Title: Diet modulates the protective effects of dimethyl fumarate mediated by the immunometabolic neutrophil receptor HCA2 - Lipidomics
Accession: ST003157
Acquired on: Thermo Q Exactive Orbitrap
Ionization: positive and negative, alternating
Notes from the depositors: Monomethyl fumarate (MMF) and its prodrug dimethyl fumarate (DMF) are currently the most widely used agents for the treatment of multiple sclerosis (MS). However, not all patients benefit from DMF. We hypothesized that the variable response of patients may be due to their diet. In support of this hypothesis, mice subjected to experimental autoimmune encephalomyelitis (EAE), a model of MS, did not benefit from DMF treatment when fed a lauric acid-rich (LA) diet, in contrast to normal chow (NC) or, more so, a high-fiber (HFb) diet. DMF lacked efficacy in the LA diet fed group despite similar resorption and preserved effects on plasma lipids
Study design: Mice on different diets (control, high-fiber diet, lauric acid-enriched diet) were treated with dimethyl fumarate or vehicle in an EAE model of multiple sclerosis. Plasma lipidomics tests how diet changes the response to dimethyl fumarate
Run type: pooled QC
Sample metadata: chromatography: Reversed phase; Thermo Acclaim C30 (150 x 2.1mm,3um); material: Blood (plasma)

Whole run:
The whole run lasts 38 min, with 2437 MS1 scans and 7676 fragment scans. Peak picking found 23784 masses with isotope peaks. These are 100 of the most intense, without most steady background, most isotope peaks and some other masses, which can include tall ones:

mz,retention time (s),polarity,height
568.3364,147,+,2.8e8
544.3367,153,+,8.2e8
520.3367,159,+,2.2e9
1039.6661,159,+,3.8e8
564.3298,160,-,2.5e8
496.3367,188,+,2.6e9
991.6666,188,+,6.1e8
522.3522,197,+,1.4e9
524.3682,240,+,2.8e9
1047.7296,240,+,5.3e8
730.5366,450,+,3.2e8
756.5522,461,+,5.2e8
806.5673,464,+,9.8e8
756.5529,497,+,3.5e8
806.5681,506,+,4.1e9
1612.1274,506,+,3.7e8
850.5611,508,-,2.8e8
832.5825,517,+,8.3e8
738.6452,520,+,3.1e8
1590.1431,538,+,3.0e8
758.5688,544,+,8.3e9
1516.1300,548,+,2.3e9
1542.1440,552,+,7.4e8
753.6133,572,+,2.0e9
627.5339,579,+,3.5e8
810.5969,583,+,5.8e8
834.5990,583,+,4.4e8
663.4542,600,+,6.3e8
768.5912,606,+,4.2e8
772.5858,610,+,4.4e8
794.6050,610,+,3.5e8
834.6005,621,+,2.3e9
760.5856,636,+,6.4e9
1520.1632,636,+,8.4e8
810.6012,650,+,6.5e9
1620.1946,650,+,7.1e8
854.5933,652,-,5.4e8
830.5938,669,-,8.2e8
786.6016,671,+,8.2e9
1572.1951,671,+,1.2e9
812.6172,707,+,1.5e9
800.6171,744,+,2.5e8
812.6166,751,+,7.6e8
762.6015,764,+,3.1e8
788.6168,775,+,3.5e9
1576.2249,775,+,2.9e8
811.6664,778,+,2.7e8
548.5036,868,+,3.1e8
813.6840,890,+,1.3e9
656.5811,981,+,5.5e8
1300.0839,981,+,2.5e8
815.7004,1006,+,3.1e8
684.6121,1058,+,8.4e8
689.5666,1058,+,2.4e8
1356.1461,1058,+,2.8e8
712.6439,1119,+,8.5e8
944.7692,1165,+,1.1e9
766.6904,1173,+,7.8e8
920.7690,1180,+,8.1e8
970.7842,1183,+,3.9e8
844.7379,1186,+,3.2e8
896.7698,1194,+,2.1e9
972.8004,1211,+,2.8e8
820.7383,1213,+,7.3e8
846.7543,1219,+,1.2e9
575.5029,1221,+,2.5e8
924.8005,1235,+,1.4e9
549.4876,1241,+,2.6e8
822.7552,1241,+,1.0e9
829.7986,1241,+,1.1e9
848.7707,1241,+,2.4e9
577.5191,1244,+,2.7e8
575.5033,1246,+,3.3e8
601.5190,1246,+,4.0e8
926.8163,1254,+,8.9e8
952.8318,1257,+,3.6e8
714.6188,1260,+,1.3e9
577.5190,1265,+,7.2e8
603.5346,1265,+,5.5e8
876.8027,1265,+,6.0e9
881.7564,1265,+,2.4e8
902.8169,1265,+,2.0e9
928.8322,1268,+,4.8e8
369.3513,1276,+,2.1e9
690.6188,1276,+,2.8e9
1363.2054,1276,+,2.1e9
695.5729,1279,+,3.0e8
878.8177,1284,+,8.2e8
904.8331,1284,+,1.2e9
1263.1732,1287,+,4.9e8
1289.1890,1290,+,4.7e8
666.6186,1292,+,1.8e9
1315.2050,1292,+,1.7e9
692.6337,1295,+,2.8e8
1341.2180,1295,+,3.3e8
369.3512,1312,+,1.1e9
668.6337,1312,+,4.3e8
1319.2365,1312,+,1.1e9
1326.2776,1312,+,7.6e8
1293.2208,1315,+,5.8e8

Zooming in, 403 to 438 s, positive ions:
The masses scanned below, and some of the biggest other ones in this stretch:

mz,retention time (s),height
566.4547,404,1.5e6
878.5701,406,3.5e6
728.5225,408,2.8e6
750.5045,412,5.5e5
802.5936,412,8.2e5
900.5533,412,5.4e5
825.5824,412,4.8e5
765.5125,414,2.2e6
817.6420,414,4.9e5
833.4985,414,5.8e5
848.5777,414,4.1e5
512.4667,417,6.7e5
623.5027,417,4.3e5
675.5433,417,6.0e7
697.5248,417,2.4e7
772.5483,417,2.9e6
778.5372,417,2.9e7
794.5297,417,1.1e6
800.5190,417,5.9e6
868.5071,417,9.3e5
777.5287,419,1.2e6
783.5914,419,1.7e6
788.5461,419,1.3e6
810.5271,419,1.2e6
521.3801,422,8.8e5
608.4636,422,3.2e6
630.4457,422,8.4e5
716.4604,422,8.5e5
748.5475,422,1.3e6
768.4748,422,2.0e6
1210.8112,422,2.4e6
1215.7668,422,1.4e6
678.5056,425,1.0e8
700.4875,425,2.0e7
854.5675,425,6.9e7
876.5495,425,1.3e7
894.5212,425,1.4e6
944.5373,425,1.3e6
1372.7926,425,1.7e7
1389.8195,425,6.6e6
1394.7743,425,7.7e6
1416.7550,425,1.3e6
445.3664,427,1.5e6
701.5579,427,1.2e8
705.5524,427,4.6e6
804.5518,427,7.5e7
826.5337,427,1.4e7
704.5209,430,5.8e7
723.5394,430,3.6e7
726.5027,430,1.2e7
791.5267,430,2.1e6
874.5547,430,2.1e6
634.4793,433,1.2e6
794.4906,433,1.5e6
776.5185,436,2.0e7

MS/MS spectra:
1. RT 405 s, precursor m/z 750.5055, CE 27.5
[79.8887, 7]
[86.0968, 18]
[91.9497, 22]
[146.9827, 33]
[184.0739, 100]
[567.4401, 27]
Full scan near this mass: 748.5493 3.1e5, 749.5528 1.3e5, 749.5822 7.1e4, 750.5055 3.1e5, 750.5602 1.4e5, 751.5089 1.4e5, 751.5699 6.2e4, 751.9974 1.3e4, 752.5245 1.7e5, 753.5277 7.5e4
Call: Ion formula C40H74NNaO8P+; adduct and structure open. Class: Glycerophospholipids. This ion alone may not settle the call.
Fragment ions:
- 86.0968: C5H12N+
- 146.9827: C2H5NaO4P+

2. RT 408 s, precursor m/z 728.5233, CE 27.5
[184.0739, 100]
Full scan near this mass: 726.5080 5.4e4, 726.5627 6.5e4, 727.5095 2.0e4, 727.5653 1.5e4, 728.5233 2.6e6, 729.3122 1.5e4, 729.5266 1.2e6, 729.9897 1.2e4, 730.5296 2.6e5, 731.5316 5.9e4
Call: [M+H]+ of PC 32:3, C40H74NO8P.
Fragment ions:
- 184.0739: C5H15NO4P+

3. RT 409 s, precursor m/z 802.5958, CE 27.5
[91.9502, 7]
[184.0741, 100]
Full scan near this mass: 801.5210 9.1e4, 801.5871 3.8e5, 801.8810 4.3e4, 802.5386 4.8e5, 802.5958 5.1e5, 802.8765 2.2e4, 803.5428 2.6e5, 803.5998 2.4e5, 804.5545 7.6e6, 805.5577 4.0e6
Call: Likely the lipid PC 36:2;O (C44H84NO9P, [M+H]+). A better scan would help confirm this. The spectrum may be mixed.
Fragment ions:
- 184.0741: C5H15NO4P+

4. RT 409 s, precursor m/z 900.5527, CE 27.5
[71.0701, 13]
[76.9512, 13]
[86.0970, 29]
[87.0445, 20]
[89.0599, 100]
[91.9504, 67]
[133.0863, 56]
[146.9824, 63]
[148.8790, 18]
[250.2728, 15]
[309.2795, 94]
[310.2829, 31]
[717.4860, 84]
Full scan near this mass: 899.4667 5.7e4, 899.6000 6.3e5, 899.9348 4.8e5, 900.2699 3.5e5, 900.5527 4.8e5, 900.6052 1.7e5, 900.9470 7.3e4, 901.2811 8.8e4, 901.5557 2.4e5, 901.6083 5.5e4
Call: Likely the lipid PC 44:12 (C52H80NO8P, [M+Na]+). This ion alone may not settle the call. The spectrum may be mixed.
Fragment ions:
- 86.0970: C5H12N+
- 87.0445: C4H7O2+
- 146.9824: C2H5NaO4P+

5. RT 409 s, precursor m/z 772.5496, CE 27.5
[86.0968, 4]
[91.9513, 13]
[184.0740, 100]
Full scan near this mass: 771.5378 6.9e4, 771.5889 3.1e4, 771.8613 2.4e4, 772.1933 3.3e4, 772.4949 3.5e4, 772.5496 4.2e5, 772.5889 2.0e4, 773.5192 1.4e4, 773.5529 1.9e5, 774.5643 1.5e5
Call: Tentatively the lipid PC 34:3;O (C42H78NO9P, [M+H]+). A better scan would help confirm this.
Fragment ions:
- 86.0968: C5H12N+
- 184.0740: C5H15NO4P+

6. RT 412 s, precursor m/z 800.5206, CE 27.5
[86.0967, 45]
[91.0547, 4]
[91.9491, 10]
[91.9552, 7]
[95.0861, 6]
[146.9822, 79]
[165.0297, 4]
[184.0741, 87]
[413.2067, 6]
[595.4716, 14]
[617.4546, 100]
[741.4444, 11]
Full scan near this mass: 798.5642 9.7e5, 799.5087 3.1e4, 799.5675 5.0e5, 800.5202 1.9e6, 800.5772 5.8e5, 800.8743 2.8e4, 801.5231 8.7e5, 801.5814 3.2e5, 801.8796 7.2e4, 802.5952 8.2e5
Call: Ion C44H76NNaO8P+, likely [M+Na]+ of C44H76NO8P; structure open. Class: Glycerophospholipids.
Fragment ions:
- 86.0967: C5H12N+
- 91.0547: C7H7+
- 95.0861: C7H11+
- 146.9822: C2H5NaO4P+
- 165.0297: C3H11NaO4P+
- 741.4444: C41H67NaO8P+ (C3H9N lost)

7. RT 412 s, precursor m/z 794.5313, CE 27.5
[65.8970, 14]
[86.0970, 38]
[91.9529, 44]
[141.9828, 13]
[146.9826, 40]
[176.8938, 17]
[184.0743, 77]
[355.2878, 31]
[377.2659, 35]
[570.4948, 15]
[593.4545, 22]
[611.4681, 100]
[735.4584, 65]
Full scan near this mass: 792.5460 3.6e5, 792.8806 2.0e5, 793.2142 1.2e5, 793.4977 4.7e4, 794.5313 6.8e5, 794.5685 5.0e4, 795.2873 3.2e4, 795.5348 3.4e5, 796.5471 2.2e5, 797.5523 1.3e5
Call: Appears at about the same time as scan 5, and together they fit one molecule, C42H78NO9P, as [M+H]+ there and [M+Na]+ here. The ion is then C42H78NNaO9P+.
Fragment ions:
- 86.0970: C5H12N+
- 146.9826: C2H5NaO4P+
- 377.2659: C21H38NaO4+
- 735.4584: C39H69NaO9P+ (C3H9N lost)

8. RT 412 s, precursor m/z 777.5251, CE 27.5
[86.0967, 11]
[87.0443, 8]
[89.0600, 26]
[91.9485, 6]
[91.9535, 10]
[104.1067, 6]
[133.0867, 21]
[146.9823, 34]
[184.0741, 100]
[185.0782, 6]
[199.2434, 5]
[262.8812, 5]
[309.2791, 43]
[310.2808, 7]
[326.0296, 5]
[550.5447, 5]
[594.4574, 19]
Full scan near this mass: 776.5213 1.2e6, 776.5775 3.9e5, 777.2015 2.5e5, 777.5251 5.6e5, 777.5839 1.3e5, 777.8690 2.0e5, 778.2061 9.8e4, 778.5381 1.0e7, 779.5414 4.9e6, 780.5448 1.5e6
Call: Ion formula probably C44H75NO8P+. The selected precursor is its M+1 isotope peak. The spectrum may be mixed.

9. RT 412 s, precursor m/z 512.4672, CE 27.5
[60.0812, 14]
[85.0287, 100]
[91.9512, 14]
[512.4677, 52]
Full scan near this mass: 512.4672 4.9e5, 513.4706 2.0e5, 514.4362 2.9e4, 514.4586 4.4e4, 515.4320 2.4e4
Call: Ion formula C31H62NO4+; adduct and structure open. Class: Fatty Acyls.
Fragment ions:
- 60.0812: C3H10N+
- 85.0287: C4H5O2+
- 512.4677: C31H62NO4+ (precursor)

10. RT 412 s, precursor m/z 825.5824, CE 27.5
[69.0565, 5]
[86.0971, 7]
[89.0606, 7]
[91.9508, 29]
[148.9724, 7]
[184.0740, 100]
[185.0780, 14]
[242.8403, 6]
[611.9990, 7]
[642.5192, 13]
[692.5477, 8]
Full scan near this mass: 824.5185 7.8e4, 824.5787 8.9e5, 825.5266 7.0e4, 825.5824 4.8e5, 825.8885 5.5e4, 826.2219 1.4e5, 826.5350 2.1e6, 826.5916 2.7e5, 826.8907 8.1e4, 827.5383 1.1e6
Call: Fragments with one fitting formula: 89.0606 C4H9O2+, 86.0971 C5H12N+. Formula: undetermined. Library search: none.

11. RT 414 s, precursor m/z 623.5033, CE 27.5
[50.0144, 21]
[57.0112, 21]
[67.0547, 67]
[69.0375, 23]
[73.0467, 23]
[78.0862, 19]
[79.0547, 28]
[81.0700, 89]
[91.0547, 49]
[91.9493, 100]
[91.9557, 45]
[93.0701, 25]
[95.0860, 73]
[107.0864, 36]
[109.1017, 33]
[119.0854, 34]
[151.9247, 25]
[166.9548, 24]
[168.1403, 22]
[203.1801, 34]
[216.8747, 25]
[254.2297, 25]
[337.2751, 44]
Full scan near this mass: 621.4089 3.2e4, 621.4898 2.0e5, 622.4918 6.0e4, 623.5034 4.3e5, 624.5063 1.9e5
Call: Ion formula C41H67O4+; adduct and structure open. Class: Glycerolipids. A better scan would help confirm this.
Fragment ions:
- 67.0547: C5H7+
- 79.0547: C6H7+
- 81.0700: C6H9+
- 91.0547: C7H7+
- 93.0701: C7H9+
- 95.0860: C7H11+
- 107.0864: C8H11+
- 109.1017: C8H13+
- 119.0854: C9H11+
- 203.1801: C15H23+
- 337.2751: C21H37O3+

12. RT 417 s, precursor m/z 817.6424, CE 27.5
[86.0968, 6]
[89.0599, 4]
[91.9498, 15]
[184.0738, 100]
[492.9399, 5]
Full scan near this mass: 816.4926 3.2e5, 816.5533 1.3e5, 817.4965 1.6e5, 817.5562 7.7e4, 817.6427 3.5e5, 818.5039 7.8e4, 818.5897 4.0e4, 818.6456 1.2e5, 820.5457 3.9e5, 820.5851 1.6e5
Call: Ion formula probably C45H90N2O8P+.
Fragment ions:
- 86.0968: C5H12N+
- 184.0738: C5H15NO4P+

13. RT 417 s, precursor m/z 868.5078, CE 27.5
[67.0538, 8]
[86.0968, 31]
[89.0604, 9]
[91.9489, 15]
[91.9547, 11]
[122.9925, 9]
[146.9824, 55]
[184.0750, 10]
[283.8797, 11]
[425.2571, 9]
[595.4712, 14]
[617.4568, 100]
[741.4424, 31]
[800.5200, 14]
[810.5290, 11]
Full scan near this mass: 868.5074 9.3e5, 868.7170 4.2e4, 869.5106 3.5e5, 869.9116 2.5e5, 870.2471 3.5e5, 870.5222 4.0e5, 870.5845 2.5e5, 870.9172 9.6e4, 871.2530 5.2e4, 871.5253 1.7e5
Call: Fragments with one fitting formula: 89.0604 C4H9O2+, 86.0968 C5H12N+. Formula: undetermined. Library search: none.

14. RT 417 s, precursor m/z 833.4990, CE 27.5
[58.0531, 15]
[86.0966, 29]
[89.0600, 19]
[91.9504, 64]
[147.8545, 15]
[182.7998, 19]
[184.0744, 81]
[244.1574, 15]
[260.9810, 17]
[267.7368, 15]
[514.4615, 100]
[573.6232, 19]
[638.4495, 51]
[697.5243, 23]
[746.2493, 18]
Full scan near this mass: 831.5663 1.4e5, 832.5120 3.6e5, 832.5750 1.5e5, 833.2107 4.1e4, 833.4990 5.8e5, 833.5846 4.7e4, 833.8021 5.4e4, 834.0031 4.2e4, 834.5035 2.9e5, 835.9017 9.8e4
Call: Fragments with one fitting formula: 89.0600 C4H9O2+, 86.0966 C5H12N+. Formula: undetermined. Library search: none.

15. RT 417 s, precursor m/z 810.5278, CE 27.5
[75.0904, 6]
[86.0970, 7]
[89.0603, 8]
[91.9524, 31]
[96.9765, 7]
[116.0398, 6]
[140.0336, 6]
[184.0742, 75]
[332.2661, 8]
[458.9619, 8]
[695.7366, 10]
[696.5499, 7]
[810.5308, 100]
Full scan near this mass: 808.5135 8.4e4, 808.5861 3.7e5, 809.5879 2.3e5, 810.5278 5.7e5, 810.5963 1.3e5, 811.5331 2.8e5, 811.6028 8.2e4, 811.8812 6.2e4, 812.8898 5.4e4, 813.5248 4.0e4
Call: Ion formula probably C44H77NO10P+.
Fragment ions:
- 86.0970: C5H12N+
- 140.0336: C6H6NO3+
- 184.0742: C5H15NO4P+
- 810.5308: C44H77NO10P+ (precursor)
Chance of each structure:
- CCCCCC=CCC1C=CC(=O)C1=CC1OC1CCCC(=O)OC(COC(=O)CCCCCCCCCCCCCCC)COP(=O)(O)OCC[N+](C)(C)C as [M]+ 0.07
- CCC=CCC=CC=CC(O)CCCCCCCC(=O)OC(COC(=O)CCCCCCCCc1oc(CCC)c(C)c1C)COP(=O)(O)OCC[N+](C)(C)C as [M]+ 0.06
- CCCCCC=CCC1C(=CC2OC2CCCC(=O)OC(COC(=O)CCCCCCCCCCCCCCC)COP(=O)([O-])OCC[N+](C)(C)C)C(=O)CC1O as [M+H-H2O]+ 0.06
- CCCCCCCCCCCCCCCC(=O)OCC(COP(=O)([O-])OCC[N+](C)(C)C)OC(=O)CCCC=CCC1C=CC(=O)C1=CC1OC1CCCCC as [M+H]+ 0.04
- CCCCCC=CC=CC(=O)CCCCCCCC(=O)OCC(COP(=O)(O)OCC[N+](C)(C)C)OC(=O)CCCCCCCCc1oc(CCC)c(C)c1C as [M]+ 0.04
- none of these 0.73

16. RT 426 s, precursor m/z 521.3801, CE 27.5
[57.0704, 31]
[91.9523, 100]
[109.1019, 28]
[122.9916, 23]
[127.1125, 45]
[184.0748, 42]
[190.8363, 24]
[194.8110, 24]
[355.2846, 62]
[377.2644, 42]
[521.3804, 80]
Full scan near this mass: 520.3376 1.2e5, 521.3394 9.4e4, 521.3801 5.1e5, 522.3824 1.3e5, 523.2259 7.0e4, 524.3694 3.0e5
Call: Fragments with one fitting formula: 109.1019 C8H13+, 57.0704 C4H9+. Formula: undetermined. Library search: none.

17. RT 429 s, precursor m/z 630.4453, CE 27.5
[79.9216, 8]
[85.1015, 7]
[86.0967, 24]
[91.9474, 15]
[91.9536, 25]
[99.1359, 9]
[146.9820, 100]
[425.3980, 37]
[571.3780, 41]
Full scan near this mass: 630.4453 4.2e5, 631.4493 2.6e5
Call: Ion C32H66NNaO7P+, likely [M+Na]+ of C32H66NO7P; structure open. Class: Glycerophospholipids.
Fragment ions:
- 85.1015: C6H13+
- 86.0967: C5H12N+
- 146.9820: C2H5NaO4P+
- 425.3980: C27H53O3+
- 571.3780: C29H57NaO7P+ (C3H9N lost)

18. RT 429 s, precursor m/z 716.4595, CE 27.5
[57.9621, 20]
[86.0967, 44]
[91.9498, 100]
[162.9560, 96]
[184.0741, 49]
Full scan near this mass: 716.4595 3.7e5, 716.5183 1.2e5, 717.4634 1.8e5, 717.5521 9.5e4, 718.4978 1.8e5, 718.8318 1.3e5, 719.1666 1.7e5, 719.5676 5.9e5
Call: Ion formula probably C36H72KNO8P+. This ion alone may not settle the call.
Fragment ions:
- 86.0967: C5H12N+
- 162.9560: C2H5KO4P+

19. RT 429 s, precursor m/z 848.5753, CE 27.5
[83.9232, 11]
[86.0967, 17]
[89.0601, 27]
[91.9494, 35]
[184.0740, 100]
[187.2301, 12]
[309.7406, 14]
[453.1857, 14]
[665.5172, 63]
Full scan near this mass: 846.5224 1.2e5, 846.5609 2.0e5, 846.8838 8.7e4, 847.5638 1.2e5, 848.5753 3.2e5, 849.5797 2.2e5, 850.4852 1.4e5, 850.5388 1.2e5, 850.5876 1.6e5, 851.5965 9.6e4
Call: Ion formula probably C46H84NNaO9P+.
Fragment ions:
- 86.0967: C5H12N+

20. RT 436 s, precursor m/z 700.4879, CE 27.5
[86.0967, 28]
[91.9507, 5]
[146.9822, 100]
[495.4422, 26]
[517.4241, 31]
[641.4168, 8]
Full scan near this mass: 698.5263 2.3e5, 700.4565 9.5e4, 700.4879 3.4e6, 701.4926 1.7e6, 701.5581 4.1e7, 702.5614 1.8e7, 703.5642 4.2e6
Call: Elutes with scan 18, and together they fit one molecule, C36H72NO8P, as [M+K]+ there and [M+Na]+ here. [M+Na]+ of PC 28:0, C36H72NO8P.
Fragment ions:
- 86.0967: C5H12N+
- 146.9822: C2H5NaO4P+
- 641.4168: C33H63NaO8P+ (C3H9N lost)

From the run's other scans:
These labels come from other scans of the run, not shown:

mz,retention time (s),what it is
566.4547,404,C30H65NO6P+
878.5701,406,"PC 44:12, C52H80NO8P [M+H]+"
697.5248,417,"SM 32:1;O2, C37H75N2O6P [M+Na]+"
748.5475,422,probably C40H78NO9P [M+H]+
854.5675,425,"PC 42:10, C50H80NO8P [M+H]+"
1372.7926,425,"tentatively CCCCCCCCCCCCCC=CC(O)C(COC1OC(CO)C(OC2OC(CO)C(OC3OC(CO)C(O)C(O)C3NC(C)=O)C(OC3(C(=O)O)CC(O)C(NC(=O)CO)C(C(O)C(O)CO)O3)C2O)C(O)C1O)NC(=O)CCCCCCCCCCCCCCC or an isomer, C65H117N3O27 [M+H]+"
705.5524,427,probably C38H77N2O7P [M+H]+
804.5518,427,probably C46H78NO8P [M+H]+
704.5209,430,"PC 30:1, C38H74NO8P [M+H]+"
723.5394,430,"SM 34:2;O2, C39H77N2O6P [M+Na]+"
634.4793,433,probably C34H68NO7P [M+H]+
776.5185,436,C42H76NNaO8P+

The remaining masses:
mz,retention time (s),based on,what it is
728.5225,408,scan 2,"PC 32:3, C40H74NO8P [M+H]+"
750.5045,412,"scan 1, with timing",probably [M+Na]+ of the molecule that gives 728.5225 (PC 32:3)
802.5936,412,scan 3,"likely PC 36:2;O, C44H84NO9P [M+H]+ (the spectrum may be mixed)"
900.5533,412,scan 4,"likely PC 44:12, C52H80NO8P [M+Na]+ (the spectrum may be mixed)"
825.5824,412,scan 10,not assigned
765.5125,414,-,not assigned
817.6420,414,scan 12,tentatively C45H90N2O8P+
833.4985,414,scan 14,not assigned
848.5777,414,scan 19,tentatively C46H84NNaO9P+
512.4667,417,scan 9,C31H62NO4+
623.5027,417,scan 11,probably C41H67O4+
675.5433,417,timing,probably [M+H]+ of the molecule that gives 697.5248 (SM 32:1;O2)
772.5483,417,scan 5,"tentatively PC 34:3;O, C42H78NO9P [M+H]+"
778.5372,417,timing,probably [M+H]+ of the molecule that gives 800.5190 (C44H76NO8P)
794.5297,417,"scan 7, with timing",probably [M+Na]+ of the molecule that gives 772.5483 (tentatively PC 34:3;O)
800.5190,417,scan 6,probably C44H76NO8P [M+Na]+
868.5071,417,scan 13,not assigned
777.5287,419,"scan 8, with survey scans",probably an isotope peak of 777.2002
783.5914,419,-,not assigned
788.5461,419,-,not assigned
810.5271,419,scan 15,tentatively C44H77NO10P+
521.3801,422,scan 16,not assigned
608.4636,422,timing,probably [M+H]+ of the molecule that gives 630.4457 (C32H66NO7P)
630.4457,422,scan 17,probably C32H66NO7P [M+Na]+
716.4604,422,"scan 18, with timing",probably [M+K]+ of the molecule that gives 700.4875 (PC 28:0)
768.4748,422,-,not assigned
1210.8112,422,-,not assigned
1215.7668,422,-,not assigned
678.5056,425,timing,probably [M+H]+ of the molecule that gives 700.4875 (PC 28:0)
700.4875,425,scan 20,"PC 28:0, C36H72NO8P [M+Na]+"
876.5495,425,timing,probably [M+Na]+ of the molecule that gives 854.5675 (PC 42:10)
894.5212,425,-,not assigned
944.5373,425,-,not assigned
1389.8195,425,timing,probably [M+NH4]+ of the molecule that gives 1372.7926 (C65H117N3O27)
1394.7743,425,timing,probably [M+Na]+ of the molecule that gives 1372.7926 (C65H117N3O27)
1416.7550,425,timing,probably [M+2Na-H]+ of the molecule that gives 1372.7926 (C65H117N3O27)
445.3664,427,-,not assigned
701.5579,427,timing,probably [M+H]+ of the molecule that gives 723.5394 (SM 34:2;O2)
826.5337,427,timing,probably [M+Na]+ of the molecule that gives 804.5518 (C46H78NO8P)
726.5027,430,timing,probably [M+Na]+ of the molecule that gives 704.5209 (PC 30:1)
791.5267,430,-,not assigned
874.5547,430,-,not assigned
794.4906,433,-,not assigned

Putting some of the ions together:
- At 408 s, 2 masses probably come from one molecule, PC 32:3 (C40H74NO8P): 728.5225 [M+H]+ and 750.5045 [M+Na]+.
- At 417 s, 2 masses probably come from one molecule, SM 32:1;O2 (C37H75N2O6P): 697.5248 [M+Na]+ and 675.5433 [M+H]+.
- At 417 s, 2 masses probably come from one molecule, tentatively PC 34:3;O (C42H78NO9P): 772.5483 [M+H]+ and 794.5297 [M+Na]+.
- At 417 s, 2 masses probably come from one molecule, C44H76NO8P: 800.5190 [M+Na]+ and 778.5372 [M+H]+.
- At 422 s, 2 masses probably come from one molecule, C32H66NO7P: 630.4457 [M+Na]+ and 608.4636 [M+H]+.
- At 425 s, 3 masses probably come from one molecule, PC 28:0 (C36H72NO8P): 700.4875 [M+Na]+, 678.5056 [M+H]+ and 716.4604 [M+K]+.
- At 425 s, 2 masses probably come from one molecule, PC 42:10 (C50H80NO8P): 854.5675 [M+H]+ and 876.5495 [M+Na]+.
- At 425 s, 4 masses probably come from one molecule, tentatively CCCCCCCCCCCCCC=CC(O)C(COC1OC(CO)C(OC2OC(CO)C(OC3OC(CO)C(O)C(O)C3NC(C)=O)C(OC3(C(=O)O)CC(O)C(NC(=O)CO)C(C(O)C(O)CO)O3)C2O)C(O)C1O)NC(=O)CCCCCCCCCCCCCCC or an isomer (C65H117N3O27): 1372.7926 [M+H]+, 1394.7743 [M+Na]+, 1389.8195 [M+NH4]+ and 1416.7550 [M+2Na-H]+.
- At 427 s, 2 masses probably come from one molecule, C46H78NO8P: 804.5518 [M+H]+ and 826.5337 [M+Na]+.
- At 430 s, 2 masses probably come from one molecule, PC 30:1 (C38H74NO8P): 704.5209 [M+H]+ and 726.5027 [M+Na]+.
- At 430 s, 2 masses probably come from one molecule, SM 34:2;O2 (C39H77N2O6P): 723.5394 [M+Na]+ and 701.5579 [M+H]+.